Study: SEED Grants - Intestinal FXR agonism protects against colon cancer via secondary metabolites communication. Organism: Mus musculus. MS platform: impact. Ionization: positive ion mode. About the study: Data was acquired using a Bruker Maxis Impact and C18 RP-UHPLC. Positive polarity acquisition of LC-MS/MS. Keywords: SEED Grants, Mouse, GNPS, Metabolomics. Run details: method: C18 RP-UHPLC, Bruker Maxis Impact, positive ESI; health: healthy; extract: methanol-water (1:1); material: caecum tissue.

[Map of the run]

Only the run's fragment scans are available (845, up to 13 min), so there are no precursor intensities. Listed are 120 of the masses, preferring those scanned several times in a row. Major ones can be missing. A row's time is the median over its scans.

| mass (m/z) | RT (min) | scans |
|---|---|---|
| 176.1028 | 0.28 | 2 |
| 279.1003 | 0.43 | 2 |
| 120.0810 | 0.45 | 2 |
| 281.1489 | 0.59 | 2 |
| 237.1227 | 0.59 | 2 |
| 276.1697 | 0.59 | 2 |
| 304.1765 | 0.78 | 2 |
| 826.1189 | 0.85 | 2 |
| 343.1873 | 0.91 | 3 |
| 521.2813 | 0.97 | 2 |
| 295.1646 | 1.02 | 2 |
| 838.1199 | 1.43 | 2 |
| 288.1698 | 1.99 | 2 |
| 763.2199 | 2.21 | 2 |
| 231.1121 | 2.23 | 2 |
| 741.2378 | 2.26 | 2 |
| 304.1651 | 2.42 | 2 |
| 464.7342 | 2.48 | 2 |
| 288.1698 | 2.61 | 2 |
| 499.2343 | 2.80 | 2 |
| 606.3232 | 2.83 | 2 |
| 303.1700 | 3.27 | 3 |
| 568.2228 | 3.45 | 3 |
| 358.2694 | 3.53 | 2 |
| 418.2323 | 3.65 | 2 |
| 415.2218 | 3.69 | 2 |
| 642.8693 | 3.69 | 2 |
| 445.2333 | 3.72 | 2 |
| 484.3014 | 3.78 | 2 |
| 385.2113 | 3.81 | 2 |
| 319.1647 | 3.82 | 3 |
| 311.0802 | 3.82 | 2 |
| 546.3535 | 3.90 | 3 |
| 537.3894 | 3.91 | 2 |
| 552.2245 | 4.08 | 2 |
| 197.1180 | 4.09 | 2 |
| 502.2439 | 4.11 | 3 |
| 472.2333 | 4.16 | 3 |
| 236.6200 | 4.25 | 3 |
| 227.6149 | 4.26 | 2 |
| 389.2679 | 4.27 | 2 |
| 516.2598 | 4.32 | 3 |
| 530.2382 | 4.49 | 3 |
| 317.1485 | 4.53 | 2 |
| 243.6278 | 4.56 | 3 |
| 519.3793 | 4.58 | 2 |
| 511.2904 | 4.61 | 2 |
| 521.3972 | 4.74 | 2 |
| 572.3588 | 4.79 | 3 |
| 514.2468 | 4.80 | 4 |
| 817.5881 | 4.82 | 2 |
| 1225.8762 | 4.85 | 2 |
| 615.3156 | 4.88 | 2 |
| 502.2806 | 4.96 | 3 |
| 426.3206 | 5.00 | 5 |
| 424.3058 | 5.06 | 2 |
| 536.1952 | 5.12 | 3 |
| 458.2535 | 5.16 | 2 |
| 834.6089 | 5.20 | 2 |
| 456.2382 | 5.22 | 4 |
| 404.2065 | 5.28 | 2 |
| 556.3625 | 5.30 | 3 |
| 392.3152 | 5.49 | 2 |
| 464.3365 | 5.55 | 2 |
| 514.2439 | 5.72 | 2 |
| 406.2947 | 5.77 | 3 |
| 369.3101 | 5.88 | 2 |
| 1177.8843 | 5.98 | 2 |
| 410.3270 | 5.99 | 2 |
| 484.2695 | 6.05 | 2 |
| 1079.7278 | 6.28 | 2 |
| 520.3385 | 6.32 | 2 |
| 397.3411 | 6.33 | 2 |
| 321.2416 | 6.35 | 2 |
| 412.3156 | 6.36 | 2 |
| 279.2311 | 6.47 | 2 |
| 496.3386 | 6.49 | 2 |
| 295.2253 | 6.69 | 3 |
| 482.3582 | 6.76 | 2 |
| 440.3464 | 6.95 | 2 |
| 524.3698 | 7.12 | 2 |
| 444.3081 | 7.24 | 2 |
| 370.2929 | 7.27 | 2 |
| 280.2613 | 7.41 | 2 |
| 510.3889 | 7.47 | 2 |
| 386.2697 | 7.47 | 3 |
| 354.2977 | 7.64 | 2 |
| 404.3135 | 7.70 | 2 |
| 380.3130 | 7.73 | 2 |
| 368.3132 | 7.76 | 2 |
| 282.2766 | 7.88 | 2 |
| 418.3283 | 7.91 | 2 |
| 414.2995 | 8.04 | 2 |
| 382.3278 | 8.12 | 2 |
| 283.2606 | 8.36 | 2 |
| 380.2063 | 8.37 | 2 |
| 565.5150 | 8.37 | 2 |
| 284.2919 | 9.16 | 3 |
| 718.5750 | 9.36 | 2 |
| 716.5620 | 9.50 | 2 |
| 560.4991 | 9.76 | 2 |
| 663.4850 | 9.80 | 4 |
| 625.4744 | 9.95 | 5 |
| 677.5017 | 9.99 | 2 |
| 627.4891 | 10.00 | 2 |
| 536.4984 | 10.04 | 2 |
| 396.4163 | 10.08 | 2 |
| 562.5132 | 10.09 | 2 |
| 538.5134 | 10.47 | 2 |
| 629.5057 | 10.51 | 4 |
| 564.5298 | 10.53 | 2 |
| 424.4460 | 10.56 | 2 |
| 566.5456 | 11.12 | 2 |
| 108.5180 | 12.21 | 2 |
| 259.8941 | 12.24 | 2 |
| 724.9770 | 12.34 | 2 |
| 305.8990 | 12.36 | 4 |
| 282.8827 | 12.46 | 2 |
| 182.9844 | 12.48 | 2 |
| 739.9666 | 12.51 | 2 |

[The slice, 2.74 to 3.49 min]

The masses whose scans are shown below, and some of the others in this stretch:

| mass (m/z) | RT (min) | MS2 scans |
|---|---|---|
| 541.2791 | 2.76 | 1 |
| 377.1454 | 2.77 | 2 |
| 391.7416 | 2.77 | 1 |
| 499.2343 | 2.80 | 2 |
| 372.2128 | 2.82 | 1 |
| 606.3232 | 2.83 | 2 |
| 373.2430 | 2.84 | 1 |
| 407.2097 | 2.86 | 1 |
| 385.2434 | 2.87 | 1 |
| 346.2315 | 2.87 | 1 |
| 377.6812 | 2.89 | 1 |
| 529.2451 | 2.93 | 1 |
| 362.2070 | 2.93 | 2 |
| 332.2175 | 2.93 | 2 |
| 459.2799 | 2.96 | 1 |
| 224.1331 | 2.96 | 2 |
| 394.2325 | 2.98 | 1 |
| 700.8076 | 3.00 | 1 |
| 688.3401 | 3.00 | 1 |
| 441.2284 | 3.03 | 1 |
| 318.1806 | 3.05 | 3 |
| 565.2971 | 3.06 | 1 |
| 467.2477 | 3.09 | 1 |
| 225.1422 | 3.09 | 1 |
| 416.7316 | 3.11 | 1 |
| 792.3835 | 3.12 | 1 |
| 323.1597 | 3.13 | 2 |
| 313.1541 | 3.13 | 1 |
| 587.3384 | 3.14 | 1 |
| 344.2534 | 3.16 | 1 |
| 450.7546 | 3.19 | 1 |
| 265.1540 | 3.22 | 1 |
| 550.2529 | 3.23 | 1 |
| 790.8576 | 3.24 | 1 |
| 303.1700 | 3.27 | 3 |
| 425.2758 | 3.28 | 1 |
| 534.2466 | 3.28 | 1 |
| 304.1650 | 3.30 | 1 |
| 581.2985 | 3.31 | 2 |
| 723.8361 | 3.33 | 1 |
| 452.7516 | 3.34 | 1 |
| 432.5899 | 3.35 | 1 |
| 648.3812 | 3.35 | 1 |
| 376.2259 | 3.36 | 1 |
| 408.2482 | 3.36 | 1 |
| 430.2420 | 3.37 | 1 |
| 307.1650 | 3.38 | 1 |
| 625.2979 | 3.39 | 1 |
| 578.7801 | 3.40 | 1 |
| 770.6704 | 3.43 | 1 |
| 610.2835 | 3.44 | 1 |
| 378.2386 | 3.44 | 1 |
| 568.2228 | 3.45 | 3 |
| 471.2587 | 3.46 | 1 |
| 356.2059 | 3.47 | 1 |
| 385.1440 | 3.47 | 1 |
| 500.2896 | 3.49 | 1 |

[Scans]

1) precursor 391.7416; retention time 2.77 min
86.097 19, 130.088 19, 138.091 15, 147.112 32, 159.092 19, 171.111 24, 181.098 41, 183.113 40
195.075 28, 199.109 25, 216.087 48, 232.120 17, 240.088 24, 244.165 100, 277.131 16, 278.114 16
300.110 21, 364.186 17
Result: By mass alone: 86.097 C5H12N+. Often a marker: 86.097 (leucine or isoleucine immonium); isomers are possible.

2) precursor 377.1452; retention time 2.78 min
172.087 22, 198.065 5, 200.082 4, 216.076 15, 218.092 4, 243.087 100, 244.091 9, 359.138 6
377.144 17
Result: Formula C17H20N4O6, ion [M+H]+. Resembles Riboflavin (Cc1cc2nc3c(=O)[nH]c(=O)nc-3n(CC(O)C(O)C(O)CO)c2cc1C) but not peak for peak; possibly an isomer.
Peak assignments: 172.087 = C10H10N3+; 198.065 = C11H8N3O+; 200.082 = C11H10N3O+; 377.144 = C17H21N4O6+ (precursor)

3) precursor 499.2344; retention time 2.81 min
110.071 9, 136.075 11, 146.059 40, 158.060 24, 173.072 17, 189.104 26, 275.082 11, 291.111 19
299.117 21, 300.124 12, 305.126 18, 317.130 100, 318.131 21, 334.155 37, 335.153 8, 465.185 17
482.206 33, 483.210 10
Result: Neutral losses: NH3 to 482.206. Formula candidates: C26H35N4O4S+ 0.21.

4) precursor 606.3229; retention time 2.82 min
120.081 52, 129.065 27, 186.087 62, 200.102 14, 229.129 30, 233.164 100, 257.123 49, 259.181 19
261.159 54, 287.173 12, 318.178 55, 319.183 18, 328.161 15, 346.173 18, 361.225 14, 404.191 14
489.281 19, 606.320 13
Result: Likely formula C28H43N7O8 ([M+H]+, ion C28H44N7O8+). Estimated probability 0.98. Class: Polypeptides.
Peak assignments: 120.081 = C8H10N+; 129.065 = C5H9N2O2+; 186.087 = C7H12N3O3+; 200.102 = C8H14N3O3+; 229.129 = C9H17N4O3+; 233.164 = C14H21N2O+; 259.181 = C16H23N2O+; 261.159 = C15H21N2O2+; 328.161 = C13H22N5O5+; 489.281 = C24H37N6O5+; 606.320 = C28H44N7O8+ (precursor)

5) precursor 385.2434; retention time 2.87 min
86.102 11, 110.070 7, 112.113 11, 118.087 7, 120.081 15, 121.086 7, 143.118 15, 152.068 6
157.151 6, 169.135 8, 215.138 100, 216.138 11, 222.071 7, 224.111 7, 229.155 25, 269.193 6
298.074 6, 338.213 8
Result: By mass alone: 120.081 C8H10N+, 118.087 C5H12NO2+.

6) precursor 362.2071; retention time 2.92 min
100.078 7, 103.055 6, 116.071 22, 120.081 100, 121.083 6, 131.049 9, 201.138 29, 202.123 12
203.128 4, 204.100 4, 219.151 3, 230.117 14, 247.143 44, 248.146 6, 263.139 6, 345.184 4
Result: Tentatively Val-Phe-Pro, CC(C)C(N)C(=O)NC(Cc1ccccc1)C(=O)N1CCCC1C(=O)O or a related isomer (C19H27N3O4, [M+H]+). Estimated probability 0.52.
Peak assignments: 103.055 = C8H7+; 116.071 = C5H10NO2+; 120.081 = C8H10N+; 131.049 = C9H7O+; 201.138 = C13H17N2+; 202.123 = C13H16NO+; 230.117 = C14H16NO2+; 247.143 = C14H19N2O2+; 263.139 = C14H19N2O3+
Structure candidates for C19H27N3O4 [M+H]+, most likely first: Val-Phe-Pro, CC(C)C(N)C(=O)NC(Cc1ccccc1)C(=O)N1CCCC1C(=O)O: 7%; Phe-Val-Pro, CC(C)C(NC(=O)C(N)Cc1ccccc1)C(=O)N1CCCC1C(=O)O: 5%; none of these: 88%

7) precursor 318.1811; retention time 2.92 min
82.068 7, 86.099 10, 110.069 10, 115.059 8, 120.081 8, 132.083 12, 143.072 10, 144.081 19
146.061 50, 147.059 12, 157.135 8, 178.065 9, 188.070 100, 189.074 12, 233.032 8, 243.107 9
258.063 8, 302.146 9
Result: Likely formula C17H23N3O3 ([M+H]+, ion C17H24N3O3+). Estimated probability 0.79. Class: Carboxylic acids and derivatives.
Peak assignments: 120.081 = C8H10N+; 144.081 = C10H10N+; 188.070 = C11H10NO2+

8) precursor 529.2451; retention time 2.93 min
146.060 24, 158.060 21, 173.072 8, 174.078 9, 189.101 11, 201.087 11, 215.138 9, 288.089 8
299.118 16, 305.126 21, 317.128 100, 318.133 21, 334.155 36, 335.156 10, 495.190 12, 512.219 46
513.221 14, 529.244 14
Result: Neutral losses: NH3 to 512.219. Formula candidates: C23H37N4O10+ 0.13; C30H33N4O5+ 0.12; C35H33N2O3+ 0.11.

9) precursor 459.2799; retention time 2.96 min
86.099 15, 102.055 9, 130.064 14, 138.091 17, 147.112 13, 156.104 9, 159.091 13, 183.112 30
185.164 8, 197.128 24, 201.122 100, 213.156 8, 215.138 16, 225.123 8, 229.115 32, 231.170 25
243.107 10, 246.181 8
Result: Likely formula C21H38N4O7 ([M+H]+, ion C21H39N4O7+). Estimated probability 0.93.
Peak assignments: 102.055 = C4H8NO2+; 130.064 = C9H8N+; 138.091 = C8H12NO+; 147.112 = C6H15N2O2+; 159.091 = C10H11N2+; 183.112 = C9H15N2O2+; 185.164 = C10H21N2O+; 197.128 = C10H17N2O2+; 201.122 = C9H17N2O3+; 215.138 = C10H19N2O3+; 225.123 = C11H17N2O3+; 231.170 = C11H23N2O3+; 243.107 = C9H15N4O4+; 246.181 = C11H24N3O3+
Structure candidates for C21H38N4O7 [M+H]+, most likely first: CC(C)CC(NC(=O)C(NC(=O)C(N)CCC(=O)O)C(C)C)C(=O)NC(C(=O)O)C(C)C (in silico): 11%; CCC(C)C(NC(=O)C(NC(=O)C(N)CCC(=O)O)C(C)C)C(=O)NC(C(=O)O)C(C)C (in silico): 4%; none of these: 85%

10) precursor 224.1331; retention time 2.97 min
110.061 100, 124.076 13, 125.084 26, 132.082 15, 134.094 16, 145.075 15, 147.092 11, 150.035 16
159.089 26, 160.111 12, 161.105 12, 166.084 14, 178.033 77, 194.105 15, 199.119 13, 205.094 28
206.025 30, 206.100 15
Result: No annotation.

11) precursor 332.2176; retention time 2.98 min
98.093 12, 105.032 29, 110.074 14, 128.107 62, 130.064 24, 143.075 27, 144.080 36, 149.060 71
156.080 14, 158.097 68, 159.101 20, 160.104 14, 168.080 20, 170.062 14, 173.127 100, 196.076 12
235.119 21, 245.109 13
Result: Best ion formula, uncertain: C15H30N3O5+. A better scan would help confirm this. Estimated probability 0.78.
Peak assignments: 105.032 = C7H5O+; 128.107 = C7H14NO+; 130.064 = C9H8N+; 144.080 = C10H10N+; 149.060 = C9H9O2+; 156.080 = C11H10N+; 158.097 = C11H12N+; 168.080 = C12H10N+; 173.127 = C8H17N2O2+

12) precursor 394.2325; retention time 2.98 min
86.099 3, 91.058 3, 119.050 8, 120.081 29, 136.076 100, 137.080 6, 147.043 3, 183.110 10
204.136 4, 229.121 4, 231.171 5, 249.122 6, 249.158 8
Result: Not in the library, but it fragments like H-Tyr-Leu-OH (CC(C)CC(NC(=O)C(N)Cc1ccc(O)cc1)C(=O)O) offset by +99.0684 = +C5H9NO. Ion C20H32N3O5+, neutral C20H31N3O5. Treat the relationship as a lead only.
Peak assignments: 119.050 = C8H7O+; 120.081 = C8H10N+; 136.076 = C8H10NO+; 231.171 = C11H23N2O3+; 249.158 = C14H21N2O2+

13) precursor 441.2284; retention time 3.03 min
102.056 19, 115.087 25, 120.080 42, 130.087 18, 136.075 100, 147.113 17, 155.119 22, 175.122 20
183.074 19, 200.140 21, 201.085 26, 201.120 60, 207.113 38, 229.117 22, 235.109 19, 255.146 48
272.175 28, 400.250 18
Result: By mass alone: 155.119 C8H15N2O+, 130.087 C6H12NO2+, 115.087 C5H11N2O+, 102.056 C4H8NO2+.

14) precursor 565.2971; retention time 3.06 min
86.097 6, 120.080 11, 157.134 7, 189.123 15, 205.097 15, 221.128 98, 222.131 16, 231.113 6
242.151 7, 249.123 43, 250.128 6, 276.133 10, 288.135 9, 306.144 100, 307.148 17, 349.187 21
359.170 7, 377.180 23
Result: Likely formula C26H40N6O8 ([M+H]+, ion C26H41N6O8+). Estimated probability 0.98. Class: Polypeptides.
Peak assignments: 86.097 = C5H12N+; 120.080 = C8H10N+; 157.134 = C8H17N2O+; 189.123 = C8H17N2O3+; 205.097 = C11H13N2O2+; 221.128 = C12H17N2O2+; 231.113 = C13H15N2O2+; 249.123 = C13H17N2O3+; 276.133 = C14H18N3O3+; 306.144 = C15H20N3O4+

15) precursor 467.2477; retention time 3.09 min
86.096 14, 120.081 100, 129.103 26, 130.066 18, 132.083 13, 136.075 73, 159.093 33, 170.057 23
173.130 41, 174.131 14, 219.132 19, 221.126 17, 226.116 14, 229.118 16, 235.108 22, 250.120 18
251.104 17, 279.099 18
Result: By mass alone: 120.081 C8H10N+, 86.096 C5H12N+. Often a marker: 120.081 (phenylalanine immonium); isomers are possible.

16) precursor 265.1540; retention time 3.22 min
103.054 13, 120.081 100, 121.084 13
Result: Likely formula C14H20N2O3 ([M+H]+, ion C14H21N2O3+). Estimated probability 0.94. Class: Carboxylic acids and derivatives.
Peak assignments: 103.054 = C8H7+; 120.081 = C8H10N+

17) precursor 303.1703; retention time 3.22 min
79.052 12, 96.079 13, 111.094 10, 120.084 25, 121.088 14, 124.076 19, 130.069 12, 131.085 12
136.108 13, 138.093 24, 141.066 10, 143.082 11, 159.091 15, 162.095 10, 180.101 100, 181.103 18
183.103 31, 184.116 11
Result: Best ion formula, uncertain: C17H23N2O3+. Estimated probability 0.66.
Peak assignments: 96.079 = C6H10N+; 124.076 = C7H10NO+; 131.085 = C10H11+; 138.093 = C8H12NO+; 141.066 = C6H9N2O2+; 143.082 = C6H11N2O2+; 159.091 = C10H11N2+; 180.101 = C10H14NO2+; 183.103 = C10H15O3+

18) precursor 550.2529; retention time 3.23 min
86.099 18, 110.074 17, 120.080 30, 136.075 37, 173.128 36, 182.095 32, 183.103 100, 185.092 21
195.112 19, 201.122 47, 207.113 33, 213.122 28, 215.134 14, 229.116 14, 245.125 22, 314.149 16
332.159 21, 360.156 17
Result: Unknown.

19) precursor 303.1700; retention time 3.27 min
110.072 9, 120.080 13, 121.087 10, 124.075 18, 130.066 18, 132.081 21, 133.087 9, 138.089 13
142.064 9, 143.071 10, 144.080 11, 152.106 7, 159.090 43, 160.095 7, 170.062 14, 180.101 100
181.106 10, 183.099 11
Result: Likely formula C17H22N2O3 ([M+H]+, ion C17H23N2O3+). A better scan would help confirm this. Estimated probability 0.74.
Peak assignments: 120.080 = C8H10N+; 124.075 = C7H10NO+; 130.066 = C9H8N+; 132.081 = C9H10N+; 142.064 = C10H8N+; 143.071 = C7H11O3+; 144.080 = C10H10N+; 152.106 = C9H14NO+; 159.090 = C10H11N2+; 180.101 = C10H14NO2+; 183.099 = C10H15O3+

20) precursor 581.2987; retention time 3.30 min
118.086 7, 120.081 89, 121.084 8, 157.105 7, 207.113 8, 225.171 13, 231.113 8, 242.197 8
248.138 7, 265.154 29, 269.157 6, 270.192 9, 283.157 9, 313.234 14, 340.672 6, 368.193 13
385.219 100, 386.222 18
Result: By mass alone: 120.081 C8H10N+, 118.086 C5H12NO2+. Often a marker: 120.081 (phenylalanine immonium); isomers are possible.

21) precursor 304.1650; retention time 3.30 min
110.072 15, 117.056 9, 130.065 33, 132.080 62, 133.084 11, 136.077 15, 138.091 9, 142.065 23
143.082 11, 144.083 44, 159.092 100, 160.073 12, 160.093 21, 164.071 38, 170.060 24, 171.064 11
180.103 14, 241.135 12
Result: Tentatively tryptophylvaline, CC(C)C(NC(=O)C(N)Cc1c[nH]c2ccccc12)C(=O)O or a related isomer (C16H21N3O3, [M+H]+). Estimated probability 0.52. Class: Carboxylic acids and derivatives.
Peak assignments: 110.072 = C5H8N3+; 130.065 = C9H8N+; 132.080 = C9H10N+; 136.077 = C8H10NO+; 138.091 = C8H12NO+; 142.065 = C10H8N+; 143.082 = C6H11N2O2+; 159.092 = C10H11N2+; 164.071 = C9H10NO2+; 170.060 = C11H8NO+; 180.103 = C10H14NO2+; 241.135 = C15H17N2O+
Structure candidates for C16H21N3O3 [M+H]+, most likely first: tryptophylvaline, CC(C)C(NC(=O)C(N)Cc1c[nH]c2ccccc12)C(=O)O: 38%; none of these: 62%

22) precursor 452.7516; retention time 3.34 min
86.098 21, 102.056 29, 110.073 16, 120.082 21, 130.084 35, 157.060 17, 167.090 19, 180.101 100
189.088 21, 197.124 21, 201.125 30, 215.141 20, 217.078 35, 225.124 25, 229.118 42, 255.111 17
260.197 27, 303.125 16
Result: By mass alone: 102.056 C4H8NO2+.

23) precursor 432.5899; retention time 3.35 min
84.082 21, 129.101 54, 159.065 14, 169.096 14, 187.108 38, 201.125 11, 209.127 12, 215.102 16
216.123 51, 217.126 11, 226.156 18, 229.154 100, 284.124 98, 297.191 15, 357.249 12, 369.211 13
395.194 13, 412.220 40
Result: No confident match or formula.

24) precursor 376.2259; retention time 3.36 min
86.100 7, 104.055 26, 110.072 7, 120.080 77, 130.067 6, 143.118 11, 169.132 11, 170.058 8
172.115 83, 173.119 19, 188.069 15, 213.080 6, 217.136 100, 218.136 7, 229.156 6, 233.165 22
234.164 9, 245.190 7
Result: Likely formula C17H33N3O4S ([M+H]+, ion C17H34N3O4S+). A better scan would help confirm this. Estimated probability 0.72.
Peak assignments: 120.080 = C8H10N+; 130.067 = C6H12NS+; 143.118 = C7H15N2O+; 169.132 = C9H17N2O+; 170.058 = C3H12N3O3S+; 172.115 = C9H18NS+; 188.069 = C11H10NO2+; 217.136 = C10H21N2OS+; 233.165 = C14H21N2O+; 234.164 = C10H24N3OS+
Structure candidates for C17H33N3O4S [M+H]+, most likely first: Met-Leu-Leu, CSCCC(N)C(=O)NC(CC(C)C)C(=O)NC(CC(C)C)C(=O)O: 11%; Met-Ile-Ile, CCC(C)C(NC(=O)C(NC(=O)C(N)CCSC)C(C)CC)C(=O)O: 9%; Met-Ile-Leu, CCC(C)C(NC(=O)C(N)CCSC)C(=O)NC(CC(C)C)C(=O)O: 7%; Leu-Met-Leu, CSCCC(NC(=O)C(N)CC(C)C)C(=O)NC(CC(C)C)C(=O)O: 4%; Met-Leu-Ile, CCC(C)C(NC(=O)C(CC(C)C)NC(=O)C(N)CCSC)C(=O)O: 3%; none of these: 66%

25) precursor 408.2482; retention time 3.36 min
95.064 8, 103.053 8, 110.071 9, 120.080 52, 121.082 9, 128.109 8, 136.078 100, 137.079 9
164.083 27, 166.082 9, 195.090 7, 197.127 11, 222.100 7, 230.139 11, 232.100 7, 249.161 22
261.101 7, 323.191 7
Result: Likely formula C21H33N3O5 ([M+H]+, ion C21H34N3O5+). Estimated probability 0.79.
Peak assignments: 103.053 = C8H7+; 110.071 = C5H8N3+; 120.080 = C8H10N+; 166.082 = C4H12N3O4+; 195.090 = C13H11N2+; 197.127 = C10H17N2O2+; 230.139 = C11H20NO4+

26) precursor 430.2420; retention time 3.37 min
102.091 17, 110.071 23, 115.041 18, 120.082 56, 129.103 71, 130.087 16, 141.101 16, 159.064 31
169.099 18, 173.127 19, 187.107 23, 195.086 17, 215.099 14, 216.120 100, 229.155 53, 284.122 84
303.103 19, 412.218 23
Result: Tentatively COC(=O)CCC(=O)OCCN1C(C)(C)CC(OC(=O)CCC(=O)OC)CC1(C)C (C21H35NO8, [M+H]+). A better scan would help confirm this. Estimated probability 0.62.
Peak assignments: 102.091 = C5H12NO+; 120.082 = C8H10N+; 130.087 = C6H12NO2+; 159.064 = C7H11O4+; 169.099 = C13H13+; 195.086 = C7H15O6+; 216.120 = C10H18NO4+
Structure candidates for C21H35NO8 [M+H]+, most likely first: COC(=O)CCC(=O)OCCN1C(C)(C)CC(OC(=O)CCC(=O)OC)CC1(C)C: 62%; none of these: 38%

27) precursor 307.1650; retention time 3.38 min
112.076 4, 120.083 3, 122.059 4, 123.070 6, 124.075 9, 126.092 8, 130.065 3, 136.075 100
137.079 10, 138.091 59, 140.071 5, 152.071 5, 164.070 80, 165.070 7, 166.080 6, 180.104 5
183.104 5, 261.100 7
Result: The ion is C16H23N2O4+. Estimated probability 0.99.
Peak assignments: 112.076 = C6H10NO+; 124.075 = C7H10NO+; 126.092 = C7H12NO+; 136.075 = C8H10NO+; 138.091 = C8H12NO+; 140.071 = C7H10NO2+; 152.071 = C8H10NO2+; 164.070 = C9H10NO2+; 165.070 = C13H9+

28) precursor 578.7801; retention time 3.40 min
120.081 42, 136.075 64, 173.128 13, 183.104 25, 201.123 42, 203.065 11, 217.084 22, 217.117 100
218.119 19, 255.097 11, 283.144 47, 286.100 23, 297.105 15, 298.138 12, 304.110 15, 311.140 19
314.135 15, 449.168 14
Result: By mass alone: 120.081 C8H10N+. Often a marker: 120.081 (phenylalanine immonium); isomers are possible.

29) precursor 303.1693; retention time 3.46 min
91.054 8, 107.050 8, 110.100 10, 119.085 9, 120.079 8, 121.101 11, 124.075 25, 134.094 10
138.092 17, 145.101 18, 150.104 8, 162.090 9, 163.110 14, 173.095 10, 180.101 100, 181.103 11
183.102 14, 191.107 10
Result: Likely formula C17H22N2O3 ([M+H]+, ion C17H23N2O3+). A better scan would help confirm this. Estimated probability 0.83.
Peak assignments: 91.054 = C7H7+; 107.050 = C7H7O+; 119.085 = C9H11+; 120.079 = C8H10N+; 121.101 = C9H13+; 124.075 = C7H10NO+; 134.094 = C9H12N+; 138.092 = C8H12NO+; 145.101 = C11H13+; 162.090 = C10H12NO+; 163.110 = C11H15O+; 173.095 = C12H13O+; 180.101 = C10H14NO2+; 183.102 = C10H15O3+; 191.107 = C12H15O2+

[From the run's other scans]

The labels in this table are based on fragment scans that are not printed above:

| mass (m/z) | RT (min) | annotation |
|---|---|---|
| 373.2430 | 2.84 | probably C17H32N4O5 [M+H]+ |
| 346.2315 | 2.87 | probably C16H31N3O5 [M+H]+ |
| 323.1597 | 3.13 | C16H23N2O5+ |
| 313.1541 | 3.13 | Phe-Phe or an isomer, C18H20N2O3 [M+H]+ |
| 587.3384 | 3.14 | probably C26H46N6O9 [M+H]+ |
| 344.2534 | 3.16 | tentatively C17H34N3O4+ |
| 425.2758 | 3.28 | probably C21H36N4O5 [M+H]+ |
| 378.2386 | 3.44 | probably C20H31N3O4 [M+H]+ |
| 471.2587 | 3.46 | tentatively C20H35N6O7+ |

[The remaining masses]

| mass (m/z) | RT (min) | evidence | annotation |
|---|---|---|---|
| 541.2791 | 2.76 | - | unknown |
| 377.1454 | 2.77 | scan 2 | tentatively Riboflavin or an isomer, C17H20N4O6 [M+H]+ |
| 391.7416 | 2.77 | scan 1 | unknown |
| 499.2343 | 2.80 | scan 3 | unknown |
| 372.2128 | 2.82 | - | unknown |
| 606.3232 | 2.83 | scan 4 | probably C28H43N7O8 [M+H]+ |
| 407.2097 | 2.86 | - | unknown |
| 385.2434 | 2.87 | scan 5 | unknown |
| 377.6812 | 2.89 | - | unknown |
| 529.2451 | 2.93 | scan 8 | unknown |
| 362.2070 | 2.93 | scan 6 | tentatively Val-Phe-Pro or an isomer, C19H27N3O4 [M+H]+ |
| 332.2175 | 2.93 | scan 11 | tentatively C15H30N3O5+ |
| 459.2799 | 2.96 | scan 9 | probably C21H38N4O7 [M+H]+ |
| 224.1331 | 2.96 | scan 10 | unknown |
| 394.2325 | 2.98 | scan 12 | C20H32N3O5+ |
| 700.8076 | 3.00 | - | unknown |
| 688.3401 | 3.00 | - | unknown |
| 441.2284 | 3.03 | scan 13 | unknown |
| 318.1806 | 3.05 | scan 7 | probably C17H23N3O3 [M+H]+ |
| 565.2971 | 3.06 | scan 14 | probably C26H40N6O8 [M+H]+ |
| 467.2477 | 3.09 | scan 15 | unknown |
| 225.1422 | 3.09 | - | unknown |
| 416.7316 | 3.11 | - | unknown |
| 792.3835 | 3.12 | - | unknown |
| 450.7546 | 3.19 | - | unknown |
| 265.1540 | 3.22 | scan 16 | probably C14H20N2O3 [M+H]+ |
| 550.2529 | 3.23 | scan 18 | unknown |
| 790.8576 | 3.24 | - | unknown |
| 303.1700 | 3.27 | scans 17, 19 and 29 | probably C17H22N2O3 [M+H]+ |
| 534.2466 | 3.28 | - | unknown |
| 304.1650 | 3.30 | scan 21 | tentatively tryptophylvaline or an isomer, C16H21N3O3 [M+H]+ |
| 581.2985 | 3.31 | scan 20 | unknown |
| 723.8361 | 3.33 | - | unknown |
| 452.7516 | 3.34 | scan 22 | unknown |
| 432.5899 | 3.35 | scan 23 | unknown |
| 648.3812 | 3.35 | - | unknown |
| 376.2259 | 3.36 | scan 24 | probably C17H33N3O4S [M+H]+ |
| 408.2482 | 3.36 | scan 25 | probably C21H33N3O5 [M+H]+ |
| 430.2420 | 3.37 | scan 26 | tentatively COC(=O)CCC(=O)OCCN1C(C)(C)CC(OC(=O)CCC(=O)OC)CC1(C)C, C21H35NO8 [M+H]+, usually a lab contaminant |
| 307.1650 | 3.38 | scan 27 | C16H23N2O4+ |
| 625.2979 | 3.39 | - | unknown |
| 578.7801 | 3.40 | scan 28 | unknown |
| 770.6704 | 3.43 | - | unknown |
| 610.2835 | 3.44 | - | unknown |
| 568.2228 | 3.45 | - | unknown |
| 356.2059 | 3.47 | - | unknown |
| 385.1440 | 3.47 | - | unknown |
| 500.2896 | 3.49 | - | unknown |